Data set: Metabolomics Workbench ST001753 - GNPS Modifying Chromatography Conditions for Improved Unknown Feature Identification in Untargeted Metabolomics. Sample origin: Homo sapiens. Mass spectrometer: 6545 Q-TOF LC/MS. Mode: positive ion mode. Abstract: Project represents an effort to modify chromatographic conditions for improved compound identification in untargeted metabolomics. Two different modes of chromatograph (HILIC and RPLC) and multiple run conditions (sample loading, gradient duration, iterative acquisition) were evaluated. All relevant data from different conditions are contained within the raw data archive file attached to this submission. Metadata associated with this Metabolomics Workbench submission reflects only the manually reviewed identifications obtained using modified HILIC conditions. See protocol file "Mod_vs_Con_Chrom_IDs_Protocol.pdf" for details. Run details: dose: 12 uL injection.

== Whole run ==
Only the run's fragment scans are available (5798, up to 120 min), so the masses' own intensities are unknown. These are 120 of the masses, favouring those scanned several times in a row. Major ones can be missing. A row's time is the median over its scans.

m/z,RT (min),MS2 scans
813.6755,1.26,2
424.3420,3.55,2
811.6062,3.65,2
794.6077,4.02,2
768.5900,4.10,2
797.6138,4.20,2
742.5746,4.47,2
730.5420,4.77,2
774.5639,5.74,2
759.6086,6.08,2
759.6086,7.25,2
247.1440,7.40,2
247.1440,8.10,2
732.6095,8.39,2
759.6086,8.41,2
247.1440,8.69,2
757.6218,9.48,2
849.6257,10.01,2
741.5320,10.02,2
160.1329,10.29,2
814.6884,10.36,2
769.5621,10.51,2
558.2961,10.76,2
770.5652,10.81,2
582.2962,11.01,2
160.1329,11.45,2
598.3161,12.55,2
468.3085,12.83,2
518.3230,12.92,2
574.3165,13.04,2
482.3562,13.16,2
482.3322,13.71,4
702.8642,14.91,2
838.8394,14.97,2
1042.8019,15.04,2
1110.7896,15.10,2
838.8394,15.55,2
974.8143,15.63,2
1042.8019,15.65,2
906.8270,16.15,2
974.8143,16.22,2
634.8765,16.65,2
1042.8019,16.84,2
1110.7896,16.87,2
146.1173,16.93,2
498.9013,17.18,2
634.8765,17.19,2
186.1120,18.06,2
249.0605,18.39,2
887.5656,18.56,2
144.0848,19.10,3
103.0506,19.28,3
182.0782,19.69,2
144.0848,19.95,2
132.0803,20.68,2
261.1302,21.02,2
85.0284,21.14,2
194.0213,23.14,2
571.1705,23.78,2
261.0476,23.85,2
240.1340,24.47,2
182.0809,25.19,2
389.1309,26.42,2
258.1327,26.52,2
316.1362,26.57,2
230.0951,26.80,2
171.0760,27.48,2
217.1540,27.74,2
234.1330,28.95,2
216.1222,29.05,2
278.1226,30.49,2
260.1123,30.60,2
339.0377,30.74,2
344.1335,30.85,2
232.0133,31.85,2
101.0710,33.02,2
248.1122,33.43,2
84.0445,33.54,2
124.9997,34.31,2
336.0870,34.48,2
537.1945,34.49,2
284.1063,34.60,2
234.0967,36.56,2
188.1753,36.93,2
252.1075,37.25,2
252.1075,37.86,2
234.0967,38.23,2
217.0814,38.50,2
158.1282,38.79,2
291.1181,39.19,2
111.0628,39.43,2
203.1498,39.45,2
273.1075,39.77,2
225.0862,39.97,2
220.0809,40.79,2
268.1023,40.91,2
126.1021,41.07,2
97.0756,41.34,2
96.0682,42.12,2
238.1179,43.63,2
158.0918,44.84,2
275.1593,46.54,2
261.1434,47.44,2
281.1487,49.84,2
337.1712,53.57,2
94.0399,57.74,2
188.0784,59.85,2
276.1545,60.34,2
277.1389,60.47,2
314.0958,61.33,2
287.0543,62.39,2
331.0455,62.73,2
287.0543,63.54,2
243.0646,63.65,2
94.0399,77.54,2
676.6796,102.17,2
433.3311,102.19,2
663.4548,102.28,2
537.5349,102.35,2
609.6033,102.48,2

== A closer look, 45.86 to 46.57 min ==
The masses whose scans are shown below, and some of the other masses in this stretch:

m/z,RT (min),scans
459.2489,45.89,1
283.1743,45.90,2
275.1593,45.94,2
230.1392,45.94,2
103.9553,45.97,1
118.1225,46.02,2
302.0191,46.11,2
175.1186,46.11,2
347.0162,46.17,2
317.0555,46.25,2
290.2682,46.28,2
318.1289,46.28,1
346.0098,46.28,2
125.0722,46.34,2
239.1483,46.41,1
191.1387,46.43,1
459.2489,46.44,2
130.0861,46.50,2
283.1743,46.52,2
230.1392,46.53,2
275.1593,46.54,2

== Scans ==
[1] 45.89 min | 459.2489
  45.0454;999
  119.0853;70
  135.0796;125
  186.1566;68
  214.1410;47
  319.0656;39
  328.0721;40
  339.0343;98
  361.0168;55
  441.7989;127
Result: Low-mass fragments fit 119.0853 C9H11+. Tentative formulas, best first: C25H35N2O6+, score 0.12. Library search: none.

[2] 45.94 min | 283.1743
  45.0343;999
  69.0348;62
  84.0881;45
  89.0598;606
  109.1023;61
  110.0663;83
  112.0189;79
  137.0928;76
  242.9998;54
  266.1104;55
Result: [M+H]+ of C12H26O7, probably Hexaethylene glycol, OCCOCCOCCOCCOCCOCCO. (p = 0.78). Class: Organooxygen compounds. This scan alone may not settle the call.
Chance of each structure for C12H26O7 [M+H]+:
- Hexaethylene glycol, OCCOCCOCCOCCOCCOCCO 0.78
- other 0.22

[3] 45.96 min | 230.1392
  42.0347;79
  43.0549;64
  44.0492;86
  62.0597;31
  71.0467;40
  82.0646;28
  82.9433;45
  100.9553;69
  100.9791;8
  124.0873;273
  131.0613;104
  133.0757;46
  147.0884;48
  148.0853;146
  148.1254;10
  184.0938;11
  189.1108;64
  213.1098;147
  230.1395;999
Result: The ion is C12H16N5+. (p = 0.91) Class: Diazines. This scan alone may not settle the call.

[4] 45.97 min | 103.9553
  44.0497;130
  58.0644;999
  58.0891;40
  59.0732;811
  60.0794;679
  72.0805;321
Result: Formula: undetermined. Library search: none.

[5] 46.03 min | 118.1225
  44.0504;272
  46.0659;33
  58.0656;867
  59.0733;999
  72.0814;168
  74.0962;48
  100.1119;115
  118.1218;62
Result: Precursor loses H2O to 100.1119, C2H6O to 72.0814. Assigned product ions: 100.1119 C6H14N+, 74.0962 C4H12N+, 72.0814 C4H10N+, 58.0656 C3H8N+, 44.0504 C2H6N+. [M+H]+ of C6H15NO, probably N,N-Diethylethanolamine, CCN(CC)CCO. (p = 0.80). Class: Organonitrogen compounds.
Chance of each structure for C6H15NO [M+H]+:
- N,N-Diethylethanolamine, CCN(CC)CCO 0.80
- other 0.20

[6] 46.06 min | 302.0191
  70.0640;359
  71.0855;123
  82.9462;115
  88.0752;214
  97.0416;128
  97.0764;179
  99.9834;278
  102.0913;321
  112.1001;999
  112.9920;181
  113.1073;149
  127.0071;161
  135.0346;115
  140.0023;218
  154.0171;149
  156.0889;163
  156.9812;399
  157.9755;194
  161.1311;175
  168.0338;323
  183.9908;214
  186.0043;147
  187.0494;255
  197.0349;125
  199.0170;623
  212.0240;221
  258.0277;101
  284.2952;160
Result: Low-mass fragments fit 97.0764 C5H9N2+, 88.0752 C4H10NO+, 71.0855 C5H11+, 70.0640 C4H8N+. Formula: undetermined. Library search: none.

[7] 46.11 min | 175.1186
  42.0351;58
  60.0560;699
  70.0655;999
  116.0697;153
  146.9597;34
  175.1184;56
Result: Assigned product ions: 116.0697 C5H10NO2+, 70.0655 C4H8N+. [M+H]+ of C6H14N4O2, probably Arginine, NC(N)=NCCCC(N)C(=O)O. (p = 0.72). Class: Carboxylic acids and derivatives.
Chance of each structure for C6H14N4O2 [M+H]+:
- Arginine, NC(N)=NCCCC(N)C(=O)O 0.72
- other 0.28

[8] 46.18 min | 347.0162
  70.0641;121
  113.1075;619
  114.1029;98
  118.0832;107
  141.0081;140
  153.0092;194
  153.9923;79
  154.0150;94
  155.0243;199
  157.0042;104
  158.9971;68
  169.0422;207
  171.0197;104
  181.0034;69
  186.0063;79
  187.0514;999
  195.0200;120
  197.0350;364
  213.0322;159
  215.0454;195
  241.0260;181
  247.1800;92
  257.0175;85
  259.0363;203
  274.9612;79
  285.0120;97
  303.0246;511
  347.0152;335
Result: Low-mass fragments fit 113.1075 C6H13N2+, 70.0641 C4H8N+. Formula: undetermined. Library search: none.

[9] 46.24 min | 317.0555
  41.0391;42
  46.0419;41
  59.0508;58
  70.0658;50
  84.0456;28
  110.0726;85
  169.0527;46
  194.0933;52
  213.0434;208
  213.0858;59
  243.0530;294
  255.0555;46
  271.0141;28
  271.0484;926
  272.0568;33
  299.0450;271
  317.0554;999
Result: Precursor loses H2O to 299.0450. Low-mass fragments fit 70.0658 C4H8N+. Tentative formulas, best first: C10H13N4O6S+, score 0.15. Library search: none.

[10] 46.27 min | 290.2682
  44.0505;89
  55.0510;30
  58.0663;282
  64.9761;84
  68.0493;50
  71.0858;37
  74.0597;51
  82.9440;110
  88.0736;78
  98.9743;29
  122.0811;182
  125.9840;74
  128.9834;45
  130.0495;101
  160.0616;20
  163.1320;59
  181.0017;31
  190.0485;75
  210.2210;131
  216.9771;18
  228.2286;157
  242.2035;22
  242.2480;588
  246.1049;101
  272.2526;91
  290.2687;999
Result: Fragment formulas: 242.2480 C15H32NO+, 210.2210 C14H28N+, 122.0811 C4H12NO3+. The ion is C16H36NO3+.

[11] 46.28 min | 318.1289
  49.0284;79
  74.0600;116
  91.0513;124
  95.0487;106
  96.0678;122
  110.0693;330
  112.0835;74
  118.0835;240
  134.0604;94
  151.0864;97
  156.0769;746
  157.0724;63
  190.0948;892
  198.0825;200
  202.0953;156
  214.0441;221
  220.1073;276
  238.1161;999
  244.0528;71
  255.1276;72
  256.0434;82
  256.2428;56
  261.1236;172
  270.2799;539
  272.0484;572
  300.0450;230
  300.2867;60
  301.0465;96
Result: Precursor loses C6H10O5 to 156.0769. Low-mass fragments fit 74.0600 C3H8NO+. Tentative formulas, best first: C12H20N3O7+, score 0.32. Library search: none.

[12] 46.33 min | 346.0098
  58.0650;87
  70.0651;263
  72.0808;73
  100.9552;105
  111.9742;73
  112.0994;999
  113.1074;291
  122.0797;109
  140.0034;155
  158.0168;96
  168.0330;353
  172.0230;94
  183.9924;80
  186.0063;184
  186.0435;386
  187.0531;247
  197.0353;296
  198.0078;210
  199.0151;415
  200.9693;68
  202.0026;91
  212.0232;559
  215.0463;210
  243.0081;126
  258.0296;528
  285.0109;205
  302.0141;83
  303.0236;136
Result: Low-mass fragments fit 113.1074 C6H13N2+, 72.0808 C4H10N+, 70.0651 C4H8N+, 58.0650 C3H8N+. Formula: undetermined. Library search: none.

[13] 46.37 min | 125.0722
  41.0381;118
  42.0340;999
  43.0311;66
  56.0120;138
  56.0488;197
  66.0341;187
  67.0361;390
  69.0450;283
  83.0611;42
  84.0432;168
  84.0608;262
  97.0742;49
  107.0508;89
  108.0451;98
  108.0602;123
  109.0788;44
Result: Low-mass fragments fit 69.0450 C3H5N2+, 66.0341 C4H4N+, 56.0488 C3H6N+, 42.0340 C2H4N+, 41.0381 C3H5+. Formula: undetermined. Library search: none.

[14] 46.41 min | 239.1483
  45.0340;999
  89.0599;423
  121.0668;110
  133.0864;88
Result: Assigned product ions: 133.0864 C6H13O3+, 89.0599 C4H9O2+, 45.0340 C2H5O+. [M+H]+ of C10H22O6; probably pentaethylene glycol, OCCOCCOCCOCCOCCO or a near isomer. (p = 0.80). Class: Organooxygen compounds.
Chance of each structure for C10H22O6 [M+H]+:
- pentaethylene glycol, OCCOCCOCCOCCOCCO 0.38
- other 0.62

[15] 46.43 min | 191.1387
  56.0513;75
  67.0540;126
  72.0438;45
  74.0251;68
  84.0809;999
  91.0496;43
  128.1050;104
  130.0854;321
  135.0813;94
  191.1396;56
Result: Assigned product ions: 130.0854 C6H12NO2+, 91.0496 C2H7N2O2+, 84.0809 C5H10N+, 72.0438 C3H6NO+, 67.0540 C5H7+. [M+H]+ of C8H18N2O3, probably 2-amino-6-(2-hydroxyethylamino)hexanoic acid, NC(CCCCNCCO)C(=O)O. (p = 0.71). Class: Carboxylic acids and derivatives.
Chance of each structure for C8H18N2O3 [M+H]+:
- 2-amino-6-(2-hydroxyethylamino)hexanoic acid, NC(CCCCNCCO)C(=O)O 0.71
- other 0.29

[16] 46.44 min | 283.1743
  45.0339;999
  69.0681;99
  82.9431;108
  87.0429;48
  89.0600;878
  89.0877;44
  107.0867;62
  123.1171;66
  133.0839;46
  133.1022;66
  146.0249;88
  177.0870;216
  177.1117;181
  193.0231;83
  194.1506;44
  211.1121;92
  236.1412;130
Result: [M+H]+ of C12H26O7; best candidate, uncertain: Hexaethylene glycol, OCCOCCOCCOCCOCCOCCO. (p = 0.68). Class: Organooxygen compounds. This scan alone may not settle the call.
Chance of each structure for C12H26O7 [M+H]+:
- Hexaethylene glycol, OCCOCCOCCOCCOCCOCCO 0.68
- other 0.32

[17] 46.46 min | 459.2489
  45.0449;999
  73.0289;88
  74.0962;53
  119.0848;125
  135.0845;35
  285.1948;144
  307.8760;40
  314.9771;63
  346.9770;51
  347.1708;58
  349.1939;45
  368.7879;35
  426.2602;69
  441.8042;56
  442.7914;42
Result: Low-mass fragments fit 119.0848 C9H11+, 74.0962 C4H12N+, 73.0289 C3H5O2+. Tentative formulas, best first: C25H35N2O6+, score 0.17. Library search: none.

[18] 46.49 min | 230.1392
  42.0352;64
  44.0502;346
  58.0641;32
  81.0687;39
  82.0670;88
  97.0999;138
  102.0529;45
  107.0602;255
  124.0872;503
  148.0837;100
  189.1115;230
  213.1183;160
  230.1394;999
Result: The ion is C12H16N5+. (p = 0.92) Class: Diazines. This scan alone may not settle the call.

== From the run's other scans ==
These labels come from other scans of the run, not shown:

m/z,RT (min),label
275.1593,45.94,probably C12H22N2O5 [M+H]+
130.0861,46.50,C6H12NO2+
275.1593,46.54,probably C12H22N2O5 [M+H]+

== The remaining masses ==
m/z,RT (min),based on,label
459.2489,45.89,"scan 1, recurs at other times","unknown (perhaps background, or a peak's tail)"
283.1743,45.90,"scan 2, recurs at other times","likely Hexaethylene glycol, C12H26O7 [M+H]+, usually a lab contaminant (perhaps background, or a peak's tail)"
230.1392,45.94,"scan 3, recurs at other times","probably C12H16N5+ (perhaps background, or a peak's tail)"
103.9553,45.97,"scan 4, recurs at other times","unknown (perhaps background, or a peak's tail)"
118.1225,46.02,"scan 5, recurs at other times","likely N,N-Diethylethanolamine, C6H15NO [M+H]+, usually a lab contaminant (perhaps background, or a peak's tail)"
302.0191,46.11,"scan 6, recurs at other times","unknown (perhaps background, or a peak's tail)"
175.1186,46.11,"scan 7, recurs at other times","likely Arginine, C6H14N4O2 [M+H]+ (perhaps background, or a peak's tail)"
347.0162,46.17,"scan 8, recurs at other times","unknown (perhaps background, or a peak's tail)"
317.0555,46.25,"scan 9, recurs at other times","unknown (perhaps background, or a peak's tail)"
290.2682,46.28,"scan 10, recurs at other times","probably C16H36NO3+ (perhaps background, or a peak's tail)"
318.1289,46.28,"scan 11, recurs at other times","unknown (perhaps background, or a peak's tail)"
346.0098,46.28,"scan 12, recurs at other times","unknown (perhaps background, or a peak's tail)"
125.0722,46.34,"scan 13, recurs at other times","unknown (perhaps background, or a peak's tail)"
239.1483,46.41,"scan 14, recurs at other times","likely pentaethylene glycol or an isomer, C10H22O6 [M+H]+, usually a lab contaminant (perhaps background, or a peak's tail)"
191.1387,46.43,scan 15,"likely 2-amino-6-(2-hydroxyethylamino)hexanoic acid, C8H18N2O3 [M+H]+"
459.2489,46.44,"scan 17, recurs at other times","unknown (perhaps background, or a peak's tail)"
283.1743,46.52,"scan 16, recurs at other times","tentatively Hexaethylene glycol, C12H26O7 [M+H]+, usually a lab contaminant (perhaps background, or a peak's tail)"
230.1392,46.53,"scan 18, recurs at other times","probably C12H16N5+ (perhaps background, or a peak's tail)"